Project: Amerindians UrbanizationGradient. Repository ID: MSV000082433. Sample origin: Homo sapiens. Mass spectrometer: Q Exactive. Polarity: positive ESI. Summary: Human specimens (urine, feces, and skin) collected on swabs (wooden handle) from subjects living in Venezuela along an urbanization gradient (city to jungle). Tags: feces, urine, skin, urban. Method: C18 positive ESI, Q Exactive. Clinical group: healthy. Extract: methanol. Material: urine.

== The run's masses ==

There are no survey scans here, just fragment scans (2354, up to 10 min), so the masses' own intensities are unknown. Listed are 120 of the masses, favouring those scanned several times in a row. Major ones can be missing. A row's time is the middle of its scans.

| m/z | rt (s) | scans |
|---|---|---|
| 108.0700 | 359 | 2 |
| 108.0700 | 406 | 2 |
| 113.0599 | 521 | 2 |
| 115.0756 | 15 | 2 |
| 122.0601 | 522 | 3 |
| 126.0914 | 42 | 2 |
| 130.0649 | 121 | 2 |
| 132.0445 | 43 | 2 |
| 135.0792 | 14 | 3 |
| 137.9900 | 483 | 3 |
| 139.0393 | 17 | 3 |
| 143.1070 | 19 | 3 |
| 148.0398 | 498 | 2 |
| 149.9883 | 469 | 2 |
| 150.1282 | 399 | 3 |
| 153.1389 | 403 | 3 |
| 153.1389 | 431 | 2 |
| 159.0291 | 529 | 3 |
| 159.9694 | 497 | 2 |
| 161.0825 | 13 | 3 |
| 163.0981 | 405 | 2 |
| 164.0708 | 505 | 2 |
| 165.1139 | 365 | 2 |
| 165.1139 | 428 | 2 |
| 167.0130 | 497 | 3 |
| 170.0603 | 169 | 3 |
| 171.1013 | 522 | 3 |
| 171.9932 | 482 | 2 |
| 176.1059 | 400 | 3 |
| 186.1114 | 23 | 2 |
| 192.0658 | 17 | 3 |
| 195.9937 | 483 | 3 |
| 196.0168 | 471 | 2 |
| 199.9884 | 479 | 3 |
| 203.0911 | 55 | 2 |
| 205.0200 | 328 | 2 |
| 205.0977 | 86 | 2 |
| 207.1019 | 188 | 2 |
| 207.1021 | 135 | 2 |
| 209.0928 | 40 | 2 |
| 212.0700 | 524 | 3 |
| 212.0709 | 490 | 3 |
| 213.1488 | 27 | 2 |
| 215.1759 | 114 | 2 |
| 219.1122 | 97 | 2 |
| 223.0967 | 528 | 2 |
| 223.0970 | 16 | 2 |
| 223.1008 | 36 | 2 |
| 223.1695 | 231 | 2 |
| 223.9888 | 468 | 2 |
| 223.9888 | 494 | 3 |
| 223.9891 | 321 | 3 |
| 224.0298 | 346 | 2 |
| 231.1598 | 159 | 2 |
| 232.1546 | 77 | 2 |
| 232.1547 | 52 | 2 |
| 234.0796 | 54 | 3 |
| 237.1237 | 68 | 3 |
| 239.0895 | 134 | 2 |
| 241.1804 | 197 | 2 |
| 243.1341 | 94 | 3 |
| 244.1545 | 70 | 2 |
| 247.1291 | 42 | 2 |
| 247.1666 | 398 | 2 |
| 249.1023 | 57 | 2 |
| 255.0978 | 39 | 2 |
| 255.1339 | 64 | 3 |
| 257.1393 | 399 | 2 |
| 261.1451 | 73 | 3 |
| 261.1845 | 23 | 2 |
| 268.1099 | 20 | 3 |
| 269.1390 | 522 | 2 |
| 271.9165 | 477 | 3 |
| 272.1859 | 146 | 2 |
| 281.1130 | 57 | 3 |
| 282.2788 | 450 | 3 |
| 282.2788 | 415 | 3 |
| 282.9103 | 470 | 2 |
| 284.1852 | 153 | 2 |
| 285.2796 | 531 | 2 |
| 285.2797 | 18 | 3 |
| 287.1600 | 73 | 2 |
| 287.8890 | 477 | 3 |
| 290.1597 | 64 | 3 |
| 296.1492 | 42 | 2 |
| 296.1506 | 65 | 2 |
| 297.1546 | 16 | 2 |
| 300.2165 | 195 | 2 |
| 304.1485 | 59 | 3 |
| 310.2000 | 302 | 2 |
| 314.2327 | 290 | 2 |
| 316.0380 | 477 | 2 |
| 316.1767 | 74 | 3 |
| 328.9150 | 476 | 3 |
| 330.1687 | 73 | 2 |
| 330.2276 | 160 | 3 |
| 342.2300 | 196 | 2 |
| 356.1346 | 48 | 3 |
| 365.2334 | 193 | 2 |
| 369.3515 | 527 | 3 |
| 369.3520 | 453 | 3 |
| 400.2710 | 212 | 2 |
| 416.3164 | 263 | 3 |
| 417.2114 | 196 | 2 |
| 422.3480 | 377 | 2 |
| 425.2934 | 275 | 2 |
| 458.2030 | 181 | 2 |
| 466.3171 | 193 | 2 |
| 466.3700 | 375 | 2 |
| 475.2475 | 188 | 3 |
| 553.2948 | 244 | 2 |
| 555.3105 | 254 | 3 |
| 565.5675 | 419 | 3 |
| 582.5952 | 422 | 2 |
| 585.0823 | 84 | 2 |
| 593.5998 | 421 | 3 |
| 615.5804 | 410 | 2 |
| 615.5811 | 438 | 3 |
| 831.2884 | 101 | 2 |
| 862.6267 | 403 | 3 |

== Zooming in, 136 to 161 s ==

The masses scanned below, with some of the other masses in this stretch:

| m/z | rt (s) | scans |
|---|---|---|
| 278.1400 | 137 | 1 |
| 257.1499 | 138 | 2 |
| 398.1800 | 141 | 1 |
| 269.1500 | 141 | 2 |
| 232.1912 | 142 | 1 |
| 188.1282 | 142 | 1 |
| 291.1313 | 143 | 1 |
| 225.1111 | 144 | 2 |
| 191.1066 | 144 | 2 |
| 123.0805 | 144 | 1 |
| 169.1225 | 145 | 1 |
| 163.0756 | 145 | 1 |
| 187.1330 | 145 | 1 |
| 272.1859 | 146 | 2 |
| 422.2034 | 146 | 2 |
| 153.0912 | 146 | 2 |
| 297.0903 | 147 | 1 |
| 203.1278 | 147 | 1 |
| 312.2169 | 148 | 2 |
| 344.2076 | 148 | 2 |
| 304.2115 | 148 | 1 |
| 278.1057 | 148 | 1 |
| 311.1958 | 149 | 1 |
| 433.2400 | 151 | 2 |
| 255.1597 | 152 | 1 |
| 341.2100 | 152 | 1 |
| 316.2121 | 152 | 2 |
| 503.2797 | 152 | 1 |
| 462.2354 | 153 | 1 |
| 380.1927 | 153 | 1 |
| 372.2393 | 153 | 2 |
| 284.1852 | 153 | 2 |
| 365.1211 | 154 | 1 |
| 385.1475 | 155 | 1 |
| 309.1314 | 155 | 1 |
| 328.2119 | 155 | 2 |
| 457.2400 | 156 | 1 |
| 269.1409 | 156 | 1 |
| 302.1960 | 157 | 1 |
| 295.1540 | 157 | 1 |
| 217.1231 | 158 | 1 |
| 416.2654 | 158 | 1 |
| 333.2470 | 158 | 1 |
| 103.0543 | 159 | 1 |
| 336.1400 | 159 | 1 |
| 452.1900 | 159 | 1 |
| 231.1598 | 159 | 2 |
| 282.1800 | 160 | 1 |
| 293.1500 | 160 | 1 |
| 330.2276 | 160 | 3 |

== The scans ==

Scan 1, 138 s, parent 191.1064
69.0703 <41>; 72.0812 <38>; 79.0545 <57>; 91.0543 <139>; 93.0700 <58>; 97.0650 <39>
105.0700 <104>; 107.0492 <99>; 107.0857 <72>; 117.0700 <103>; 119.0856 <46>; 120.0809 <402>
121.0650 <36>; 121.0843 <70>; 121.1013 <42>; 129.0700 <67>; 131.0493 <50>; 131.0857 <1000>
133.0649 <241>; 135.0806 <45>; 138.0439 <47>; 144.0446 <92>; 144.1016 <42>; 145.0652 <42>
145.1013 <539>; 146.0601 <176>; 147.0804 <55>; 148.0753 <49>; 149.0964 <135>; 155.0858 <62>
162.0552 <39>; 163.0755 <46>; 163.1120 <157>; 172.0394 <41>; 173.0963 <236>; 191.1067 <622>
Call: Precursor loses H2O to 173.0963, CO to 163.1120, CH2O2 to 145.1013, C2H4O2 to 131.0857. Fragments with one fitting formula: 145.1013 C11H13+, 131.0857 C10H11+, 129.0700 C10H9+, 120.0809 C8H10N+, 117.0700 C9H9+, 107.0857 C8H11+, 105.0700 C8H9+, 93.0700 C7H9+, 91.0543 C7H7+, 79.0545 C6H7+. Often a marker: 120.0809 (phenylalanine immonium); isomers are possible. No formula scored well. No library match.

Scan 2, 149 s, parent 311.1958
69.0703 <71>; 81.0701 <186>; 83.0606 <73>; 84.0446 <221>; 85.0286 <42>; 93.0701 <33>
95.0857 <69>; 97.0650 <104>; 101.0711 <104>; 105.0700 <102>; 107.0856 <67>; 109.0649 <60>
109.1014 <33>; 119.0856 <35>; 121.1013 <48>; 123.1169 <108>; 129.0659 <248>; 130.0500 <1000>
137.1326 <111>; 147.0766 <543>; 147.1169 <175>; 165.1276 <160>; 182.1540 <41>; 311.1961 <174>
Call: Likely formula C16H26N2O4 ([M+H]+, ion C16H27N2O4+).
Fragment ions: 69.0703 C5H9+; 81.0701 C6H9+; 83.0606 C4H7N2+; 84.0446 C4H6NO+; 85.0286 C4H5O2+; 95.0857 C7H11+; 97.0650 C6H9O+; 101.0711 C4H9N2O+; 105.0700 C8H9+; 107.0856 C8H11+; 109.0649 C7H9O+; 121.1013 C9H13+ (C7H14N2O4 lost); 123.1169 C9H15+ (C7H12N2O4 lost); 129.0659 C5H9N2O2+ (C11H18O2 lost); 130.0500 C5H8NO3+ (C11H19NO lost); 137.1326 C10H17+ (C6H10N2O4 lost); 147.0766 C5H11N2O3+ (C11H16O lost); 147.1169 C11H15+ (C5H12N2O4 lost); 165.1276 C11H17O+ (C5H10N2O3 lost); 182.1540 C11H20NO+ (C5H7NO3 lost); 311.1961 precursor

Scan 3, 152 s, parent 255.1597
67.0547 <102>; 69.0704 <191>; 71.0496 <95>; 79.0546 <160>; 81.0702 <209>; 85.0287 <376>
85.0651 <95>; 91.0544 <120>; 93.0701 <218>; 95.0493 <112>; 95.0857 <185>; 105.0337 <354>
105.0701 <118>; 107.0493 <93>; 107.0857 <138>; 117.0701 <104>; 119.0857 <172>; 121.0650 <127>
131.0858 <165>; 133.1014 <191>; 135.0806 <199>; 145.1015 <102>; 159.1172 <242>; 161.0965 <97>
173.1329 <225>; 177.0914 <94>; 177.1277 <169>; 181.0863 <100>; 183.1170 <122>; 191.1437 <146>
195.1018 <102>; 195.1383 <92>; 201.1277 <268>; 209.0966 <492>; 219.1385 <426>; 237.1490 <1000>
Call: Likely formula C14H22O4 ([M+H]+, ion C14H23O4+).
Fragment ions: 67.0547 C5H7+ (C9H16O4 lost); 69.0704 C5H9+ (C9H14O4 lost); 71.0496 C4H7O+ (C10H16O3 lost); 79.0546 C6H7+ (C8H16O4 lost); 81.0702 C6H9+ (C8H14O4 lost); 85.0287 C4H5O2+ (C10H18O2 lost); 85.0651 C5H9O+ (C9H14O3 lost); 91.0544 C7H7+ (C7H16O4 lost); 93.0701 C7H9+ (C7H14O4 lost); 95.0493 C6H7O+ (C8H16O3 lost); 95.0857 C7H11+ (C7H12O4 lost); 105.0337 C7H5O+; 105.0701 C8H9+ (C6H14O4 lost); 107.0493 C7H7O+ (C7H16O3 lost); 107.0857 C8H11+ (C6H12O4 lost); 117.0701 C9H9+; 119.0857 C9H11+ (C5H12O4 lost); 121.0650 C8H9O+ (C6H14O3 lost); 131.0858 C10H11+; 133.1014 C10H13+ (C4H10O4 lost); 135.0806 C9H11O+ (C5H12O3 lost); 145.1015 C11H13+; 159.1172 C12H15+; 161.0965 C11H13O+; 173.1329 C13H17+; 177.0914 C11H13O2+; 177.1277 C12H17O+ (C2H6O3 lost); 181.0863 C10H13O3+ (C4H10O lost); 183.1170 C14H15+; 191.1437 C13H19O+ (CH2O2 + H2O lost); 195.1018 C11H15O3+ (C3H8O lost); 195.1383 C12H19O2+ (C2H4O2 lost); 201.1277 C14H17O+ (3 H2O lost); 219.1385 C14H19O2+ (2 H2O lost); 237.1490 C14H21O3+ (H2O lost)

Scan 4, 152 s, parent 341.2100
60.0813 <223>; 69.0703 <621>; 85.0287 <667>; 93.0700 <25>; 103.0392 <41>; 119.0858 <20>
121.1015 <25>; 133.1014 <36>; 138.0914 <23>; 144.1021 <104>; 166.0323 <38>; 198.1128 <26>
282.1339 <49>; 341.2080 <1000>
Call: Fragments with one fitting formula: 133.1014 C10H13+, 103.0392 C4H7O3+, 85.0287 C4H5O2+, 69.0703 C5H9+, 60.0813 C3H10N+. Often a marker: 85.0287 (the acylcarnitine marker); isomers are possible. No formula scored well. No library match.

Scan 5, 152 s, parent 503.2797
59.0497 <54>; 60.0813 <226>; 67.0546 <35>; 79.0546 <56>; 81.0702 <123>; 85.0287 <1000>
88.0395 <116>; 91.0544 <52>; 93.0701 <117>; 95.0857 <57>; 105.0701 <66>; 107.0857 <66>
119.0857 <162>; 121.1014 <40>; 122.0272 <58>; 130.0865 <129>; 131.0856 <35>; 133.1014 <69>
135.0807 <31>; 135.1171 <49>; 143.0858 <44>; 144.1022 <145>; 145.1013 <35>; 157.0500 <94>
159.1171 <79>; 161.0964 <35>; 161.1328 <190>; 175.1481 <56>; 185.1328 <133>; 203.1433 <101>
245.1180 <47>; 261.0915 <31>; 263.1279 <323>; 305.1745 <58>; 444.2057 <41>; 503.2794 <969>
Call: Fragments with one fitting formula: 161.1328 C12H17+, 159.1171 C12H15+, 133.1014 C10H13+, 119.0857 C9H11+, 107.0857 C8H11+, 105.0701 C8H9+, 95.0857 C7H11+, 93.0701 C7H9+, 91.0544 C7H7+, 88.0395 C3H6NO2+, 85.0287 C4H5O2+, 81.0702 C6H9+, 79.0546 C6H7+, 60.0813 C3H10N+, 59.0497 C3H7O+. Often a marker: 85.0287 (the acylcarnitine marker); isomers are possible. No formula scored well. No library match.

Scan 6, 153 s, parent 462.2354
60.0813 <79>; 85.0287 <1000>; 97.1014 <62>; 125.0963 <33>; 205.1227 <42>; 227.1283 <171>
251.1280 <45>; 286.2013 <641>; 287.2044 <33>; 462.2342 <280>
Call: Likely formula C21H35NO10 ([M+H]+, ion C21H36NO10+). Likely class: Fatty Acyls.
Fragment ions: 60.0813 C3H10N+; 85.0287 C4H5O2+; 97.1014 C7H13+; 205.1227 C13H17O2+; 227.1283 C12H19O4+; 251.1280 C14H19O4+; 286.2013 C15H28NO4+ (C6H8O6 lost); 462.2342 precursor

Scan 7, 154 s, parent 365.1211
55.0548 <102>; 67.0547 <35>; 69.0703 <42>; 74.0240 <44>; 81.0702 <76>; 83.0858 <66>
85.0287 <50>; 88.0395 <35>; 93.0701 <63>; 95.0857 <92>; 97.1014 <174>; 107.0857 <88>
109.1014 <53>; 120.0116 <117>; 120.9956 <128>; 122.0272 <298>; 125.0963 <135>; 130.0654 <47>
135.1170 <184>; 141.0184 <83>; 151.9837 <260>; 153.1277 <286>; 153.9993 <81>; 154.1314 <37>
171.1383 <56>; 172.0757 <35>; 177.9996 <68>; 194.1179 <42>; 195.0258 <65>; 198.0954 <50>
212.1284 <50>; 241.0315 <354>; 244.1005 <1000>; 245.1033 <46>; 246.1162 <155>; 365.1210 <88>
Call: Likely formula C14H24N2O5S2 ([M+H]+, ion C14H25N2O5S2+).
Fragment ions: 55.0548 C4H7+; 69.0703 C5H9+; 74.0240 C2H4NO2+; 81.0702 C6H9+; 83.0858 C6H11+; 85.0287 C4H5O2+; 93.0701 C7H9+; 95.0857 C7H11+; 97.1014 C7H13+; 107.0857 C8H11+; 109.1014 C8H13+; 120.0116 C3H6NO2S+; 120.9956 C3H5O3S+; 122.0272 C3H8NO2S+; 125.0963 C8H13O+; 130.0654 C9H8N+; 135.1170 C10H15+; 141.0184 C6H5O4+; 151.9837 C3H6NO2S2+; 153.1277 C10H17O+; 153.9993 C3H8NO2S2+; 171.1383 C10H19O2+ (C4H6N2O3S2 lost); 177.9996 C5H8NO2S2+ (C9H17NO3 lost); 194.1179 C11H16NO2+ (C3H9NO3S2 lost); 198.0954 C10H16NOS+ (C4H9NO4S lost); 212.1284 C11H18NO3+ (C3H7NO2S2 lost); 241.0315 C6H13N2O4S2+ (C8H12O lost); 244.1005 C11H18NO3S+ (C3H7NO2S lost); 246.1162 C11H20NO3S+ (C3H5NO2S lost); 365.1210 precursor

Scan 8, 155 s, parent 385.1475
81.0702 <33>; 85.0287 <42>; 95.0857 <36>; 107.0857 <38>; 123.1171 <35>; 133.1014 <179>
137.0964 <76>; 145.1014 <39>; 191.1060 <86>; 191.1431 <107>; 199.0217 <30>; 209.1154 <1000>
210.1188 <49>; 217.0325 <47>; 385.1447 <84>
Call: Likely formula C16H26O9 ([M+Na]+, ion C16H26NaO9+).
Fragment ions: 85.0287 C4H5O2+; 133.1014 C10H13+; 137.0964 C9H13O+; 191.1060 C12H15O2+; 191.1431 C13H19O+ (C3H7NaO8 lost); 209.1154 C10H18NaO3+ (C6H8O6 lost); 217.0325 C6H10NaO7+ (C10H16O2 lost); 385.1447 precursor

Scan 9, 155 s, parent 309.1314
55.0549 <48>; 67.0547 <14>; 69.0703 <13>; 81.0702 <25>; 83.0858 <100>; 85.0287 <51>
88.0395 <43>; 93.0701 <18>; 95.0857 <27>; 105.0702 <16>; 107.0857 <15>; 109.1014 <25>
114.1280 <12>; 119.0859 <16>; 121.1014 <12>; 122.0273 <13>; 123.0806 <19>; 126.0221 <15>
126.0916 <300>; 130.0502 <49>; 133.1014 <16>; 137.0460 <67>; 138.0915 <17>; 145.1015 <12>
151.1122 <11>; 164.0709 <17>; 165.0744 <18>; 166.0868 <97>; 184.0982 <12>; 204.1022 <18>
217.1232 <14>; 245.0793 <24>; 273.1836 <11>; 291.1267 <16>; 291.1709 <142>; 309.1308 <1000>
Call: Ion formula probably C11H21N2O8+. This spectrum alone may not be enough to confirm it.
Fragment ions: 55.0549 C4H7+; 67.0547 C5H7+; 69.0703 C5H9+; 81.0702 C6H9+; 83.0858 C6H11+; 85.0287 C4H5O2+; 88.0395 C3H6NO2+; 93.0701 C7H9+; 95.0857 C7H11+; 105.0702 C8H9+; 107.0857 C8H11+; 109.1014 C8H13+; 119.0859 C9H11+; 123.0806 C8H11O+ (C3H10N2O7 lost); 126.0916 C7H12NO+ (C4H9NO7 lost); 130.0502 C5H8NO3+ (C6H13NO5 lost); 133.1014 C10H13+; 138.0915 C8H12NO+ (C3H9NO7 lost); 164.0709 C9H10NO2+; 166.0868 C9H12NO2+; 309.1308 precursor
Chance of each structure for C11H20N2O8 [M+H]+: NC(=O)CCC(NCC(=O)C(O)C(O)C(O)CO)C(=O)O 0.30; none of these 0.70

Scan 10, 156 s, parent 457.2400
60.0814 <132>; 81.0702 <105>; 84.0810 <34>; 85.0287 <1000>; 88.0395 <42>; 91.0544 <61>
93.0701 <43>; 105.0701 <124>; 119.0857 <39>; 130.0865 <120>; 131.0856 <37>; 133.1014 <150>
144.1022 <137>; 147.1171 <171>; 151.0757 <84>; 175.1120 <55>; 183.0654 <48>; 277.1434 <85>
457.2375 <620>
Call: Ion formula probably C22H37N2O6S+.
Fragment ions: 60.0814 C3H10N+; 81.0702 C6H9+; 85.0287 C4H5O2+; 88.0395 C3H6NO2+; 91.0544 C7H7+; 93.0701 C7H9+; 105.0701 C8H9+; 130.0865 C6H12NO2+; 133.1014 C10H13+; 144.1022 C7H14NO2+; 147.1171 C11H15+; 151.0757 C9H11O2+; 175.1120 C12H15O+; 183.0654 C9H11O4+; 277.1434 C16H21O4+ (C6H16N2O2S lost); 457.2375 precursor

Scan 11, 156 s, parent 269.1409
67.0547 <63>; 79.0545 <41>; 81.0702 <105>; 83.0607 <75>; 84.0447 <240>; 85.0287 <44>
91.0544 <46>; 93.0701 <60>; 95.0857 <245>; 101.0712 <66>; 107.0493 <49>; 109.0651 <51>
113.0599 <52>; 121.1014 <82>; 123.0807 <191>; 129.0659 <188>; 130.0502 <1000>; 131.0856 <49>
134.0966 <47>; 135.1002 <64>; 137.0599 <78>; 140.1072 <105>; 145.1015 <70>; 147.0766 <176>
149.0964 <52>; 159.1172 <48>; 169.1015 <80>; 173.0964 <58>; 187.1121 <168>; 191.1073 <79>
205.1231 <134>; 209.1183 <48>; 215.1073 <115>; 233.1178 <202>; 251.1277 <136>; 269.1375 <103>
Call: Fragments with one fitting formula: 145.1015 C11H13+, 121.1014 C9H13+, 109.0651 C7H9O+, 101.0712 C4H9N2O+, 95.0857 C7H11+, 93.0701 C7H9+, 84.0447 C4H6NO+, 83.0607 C4H7N2+, 81.0702 C6H9+, 67.0547 C5H7+. Often a marker: 84.0447 (glutamate or glutamine fragment); isomers are possible. No formula scored well. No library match.

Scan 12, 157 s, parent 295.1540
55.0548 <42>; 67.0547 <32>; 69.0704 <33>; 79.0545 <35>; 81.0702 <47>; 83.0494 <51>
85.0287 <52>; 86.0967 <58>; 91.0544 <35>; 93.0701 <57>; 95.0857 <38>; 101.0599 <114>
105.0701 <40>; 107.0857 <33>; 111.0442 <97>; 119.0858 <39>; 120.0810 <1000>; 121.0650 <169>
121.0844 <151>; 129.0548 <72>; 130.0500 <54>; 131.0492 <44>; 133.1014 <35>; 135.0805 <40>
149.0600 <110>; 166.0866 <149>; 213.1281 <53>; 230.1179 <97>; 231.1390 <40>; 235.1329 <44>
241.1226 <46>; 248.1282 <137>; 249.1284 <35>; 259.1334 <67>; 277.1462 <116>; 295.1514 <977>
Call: Fragments with one fitting formula: 130.0500 C5H8NO3+, 120.0810 C8H10N+, 93.0701 C7H9+, 86.0967 C5H12N+, 85.0287 C4H5O2+, 83.0494 C5H7O+. Often a marker: 120.0810 (phenylalanine immonium); isomers are possible. No formula scored well. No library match.

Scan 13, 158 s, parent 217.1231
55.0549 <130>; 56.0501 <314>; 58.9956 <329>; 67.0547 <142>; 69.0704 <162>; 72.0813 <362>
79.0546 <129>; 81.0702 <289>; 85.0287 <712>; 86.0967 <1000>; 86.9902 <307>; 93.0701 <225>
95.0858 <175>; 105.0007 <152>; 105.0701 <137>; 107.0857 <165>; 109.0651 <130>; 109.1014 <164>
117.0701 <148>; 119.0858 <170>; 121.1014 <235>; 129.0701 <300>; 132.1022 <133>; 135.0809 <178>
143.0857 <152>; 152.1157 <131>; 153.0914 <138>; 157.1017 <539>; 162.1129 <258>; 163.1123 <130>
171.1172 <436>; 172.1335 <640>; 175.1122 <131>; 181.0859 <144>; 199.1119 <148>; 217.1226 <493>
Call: Precursor loses H2O to 199.1119, C2H2O to 175.1122, CH2O2 to 171.1172, C2H4O2 to 157.1017. Fragments with one fitting formula: 171.1172 C13H15+, 163.1123 C11H15O+, 157.1017 C12H13+, 143.0857 C11H11+, 135.0809 C9H11O+, 129.0701 C10H9+, 121.1014 C9H13+, 119.0858 C9H11+, 117.0701 C9H9+, 109.1014 C8H13+, 109.0651 C7H9O+, 107.0857 C8H11+, 105.0701 C8H9+, 95.0858 C7H11+, 93.0701 C7H9+, 86.0967 C5H12N+, 85.0287 C4H5O2+, 81.0702 C6H9+, 79.0546 C6H7+, 72.0813 C4H10N+, 69.0704 C5H9+, 67.0547 C5H7+, 56.0501 C3H6N+, 55.0549 C4H7+. Often a marker: 86.0967 (leucine or isoleucine immonium); isomers are possible. No formula scored well. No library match.

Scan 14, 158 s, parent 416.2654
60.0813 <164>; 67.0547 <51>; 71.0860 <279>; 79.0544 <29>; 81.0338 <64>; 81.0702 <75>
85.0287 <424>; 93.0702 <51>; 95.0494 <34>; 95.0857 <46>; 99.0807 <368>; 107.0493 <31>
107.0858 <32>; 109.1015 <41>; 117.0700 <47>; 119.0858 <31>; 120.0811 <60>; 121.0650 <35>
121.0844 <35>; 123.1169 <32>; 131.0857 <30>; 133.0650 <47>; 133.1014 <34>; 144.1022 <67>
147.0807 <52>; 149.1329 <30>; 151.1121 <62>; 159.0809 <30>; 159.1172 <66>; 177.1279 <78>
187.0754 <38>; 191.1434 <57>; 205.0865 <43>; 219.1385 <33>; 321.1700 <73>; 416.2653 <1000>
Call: A weak lead: CAR 14:2;O3, C21H37NO7, [M+H]+.
Fragment ions: 60.0813 C3H10N+; 67.0547 C5H7+; 71.0860 C5H11+; 79.0544 C6H7+; 81.0338 C5H5O+; 81.0702 C6H9+; 85.0287 C4H5O2+; 93.0702 C7H9+; 95.0494 C6H7O+; 95.0857 C7H11+; 99.0807 C6H11O+; 107.0493 C7H7O+; 107.0858 C8H11+; 109.1015 C8H13+; 117.0700 C9H9+; 119.0858 C9H11+; 120.0811 C8H10N+; 121.0650 C8H9O+; 123.1169 C9H15+; 131.0857 C10H11+; 133.0650 C9H9O+; 133.1014 C10H13+; 144.1022 C7H14NO2+; 147.0807 C10H11O+; 149.1329 C11H17+; 151.1121 C10H15O+; 159.0809 C11H11O+; 159.1172 C12H15+; 177.1279 C12H17O+; 187.0754 C12H11O2+; 191.1434 C13H19O+; 205.0865 C12H13O3+; 219.1385 C14H19O2+; 321.1700 C18H25O5+; 416.2653 precursor

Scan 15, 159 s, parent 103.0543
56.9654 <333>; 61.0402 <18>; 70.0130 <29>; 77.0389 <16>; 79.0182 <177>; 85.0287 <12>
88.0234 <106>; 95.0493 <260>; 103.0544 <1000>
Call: Ion formula C8H7+; adduct and structure open. May be an in-source fragment.

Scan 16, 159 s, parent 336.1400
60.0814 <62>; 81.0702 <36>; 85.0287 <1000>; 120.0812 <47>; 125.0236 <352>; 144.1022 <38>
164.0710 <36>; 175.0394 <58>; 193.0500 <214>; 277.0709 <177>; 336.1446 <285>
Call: Fragments with one fitting formula: 85.0287 C4H5O2+, 60.0814 C3H10N+. Often a marker: 85.0287 (the acylcarnitine marker); isomers are possible. No formula scored well. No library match.

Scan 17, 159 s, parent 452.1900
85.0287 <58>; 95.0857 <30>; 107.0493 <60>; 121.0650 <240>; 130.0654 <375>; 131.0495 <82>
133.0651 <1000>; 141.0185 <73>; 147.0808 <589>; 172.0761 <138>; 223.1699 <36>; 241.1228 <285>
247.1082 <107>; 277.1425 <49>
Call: Ion formula probably C20H31NNaO9+. This ion alone may not settle the call.
Fragment ions: 85.0287 C4H5O2+; 107.0493 C7H7O+; 121.0650 C8H9O+; 130.0654 C9H8N+; 131.0495 C9H7O+; 133.0651 C9H9O+; 141.0185 C6H5O4+; 147.0808 C10H11O+; 172.0761 C11H10NO+; 241.1228 C16H17O2+

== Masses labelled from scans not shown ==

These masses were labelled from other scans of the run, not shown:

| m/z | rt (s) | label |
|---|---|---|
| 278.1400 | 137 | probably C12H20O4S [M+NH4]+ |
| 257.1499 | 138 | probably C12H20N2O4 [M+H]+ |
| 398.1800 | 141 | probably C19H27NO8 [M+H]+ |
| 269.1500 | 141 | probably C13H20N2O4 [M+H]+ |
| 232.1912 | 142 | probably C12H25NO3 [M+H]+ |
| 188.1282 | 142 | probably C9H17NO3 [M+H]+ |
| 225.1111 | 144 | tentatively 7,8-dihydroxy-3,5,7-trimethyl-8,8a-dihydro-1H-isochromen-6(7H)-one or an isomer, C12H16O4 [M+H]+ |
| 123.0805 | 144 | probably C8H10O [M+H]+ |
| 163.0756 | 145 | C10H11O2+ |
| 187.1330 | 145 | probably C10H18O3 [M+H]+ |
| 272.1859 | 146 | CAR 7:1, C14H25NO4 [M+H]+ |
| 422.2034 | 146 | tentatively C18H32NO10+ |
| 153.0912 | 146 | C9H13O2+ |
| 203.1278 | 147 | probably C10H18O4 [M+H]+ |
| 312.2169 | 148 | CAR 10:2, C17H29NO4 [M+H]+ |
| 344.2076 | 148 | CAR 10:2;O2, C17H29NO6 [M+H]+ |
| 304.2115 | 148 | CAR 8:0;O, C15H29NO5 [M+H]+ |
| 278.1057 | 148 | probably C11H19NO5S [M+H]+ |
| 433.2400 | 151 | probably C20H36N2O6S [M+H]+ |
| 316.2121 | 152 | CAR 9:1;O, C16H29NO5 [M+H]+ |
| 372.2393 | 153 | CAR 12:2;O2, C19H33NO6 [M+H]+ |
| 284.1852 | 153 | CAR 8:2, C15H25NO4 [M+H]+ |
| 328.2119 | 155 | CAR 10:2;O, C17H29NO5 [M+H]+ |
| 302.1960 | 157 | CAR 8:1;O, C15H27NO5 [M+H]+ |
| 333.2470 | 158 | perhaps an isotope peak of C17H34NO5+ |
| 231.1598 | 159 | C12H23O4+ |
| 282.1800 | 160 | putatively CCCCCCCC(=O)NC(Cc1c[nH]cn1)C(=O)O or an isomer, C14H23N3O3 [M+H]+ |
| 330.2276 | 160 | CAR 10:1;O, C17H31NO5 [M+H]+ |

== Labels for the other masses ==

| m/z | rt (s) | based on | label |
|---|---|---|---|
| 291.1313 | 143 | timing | probably [M+Na]+ of the molecule that gives 269.1500 (C13H20N2O4) |
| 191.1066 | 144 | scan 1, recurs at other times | unknown (perhaps background, or a peak's tail) |
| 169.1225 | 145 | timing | probably [M+H-H2O]+ of the molecule that gives 187.1330 (C10H18O3) |
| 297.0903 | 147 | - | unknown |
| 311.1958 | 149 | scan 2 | probably C16H26N2O4 [M+H]+ |
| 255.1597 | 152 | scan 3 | probably C14H22O4 [M+H]+ |
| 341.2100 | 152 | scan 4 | unknown |
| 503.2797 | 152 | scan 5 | unknown |
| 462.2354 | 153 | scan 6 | probably C21H35NO10 [M+H]+ |
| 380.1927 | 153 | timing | probably [M+NH4]+ of the molecule that gives 385.1475 (C16H26O9) |
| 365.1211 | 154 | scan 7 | probably C14H24N2O5S2 [M+H]+ |
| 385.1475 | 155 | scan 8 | probably C16H26O9 [M+Na]+ |
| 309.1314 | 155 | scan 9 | tentatively C11H21N2O8+ |
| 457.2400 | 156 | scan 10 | tentatively C22H37N2O6S+ |
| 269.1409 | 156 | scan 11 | unknown |
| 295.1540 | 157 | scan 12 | unknown |
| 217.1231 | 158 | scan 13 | unknown |
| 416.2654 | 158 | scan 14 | tentatively CAR 14:2;O3, C21H37NO7 [M+H]+ |
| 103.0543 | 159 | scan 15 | probably C8H7+ |
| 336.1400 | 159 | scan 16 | unknown |
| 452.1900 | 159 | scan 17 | tentatively C20H31NNaO9+ |
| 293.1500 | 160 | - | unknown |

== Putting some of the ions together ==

- At 141 s, 2 masses probably come from one molecule, C13H20N2O4: 269.1500 [M+H]+ and 291.1313 [M+Na]+.
- At 145 s, 2 masses probably come from one molecule, C10H18O3: 187.1330 [M+H]+ and 169.1225 [M+H-H2O]+.
- At 155 s, 2 masses probably come from one molecule, C16H26O9: 385.1475 [M+Na]+ and 380.1927 [M+NH4]+.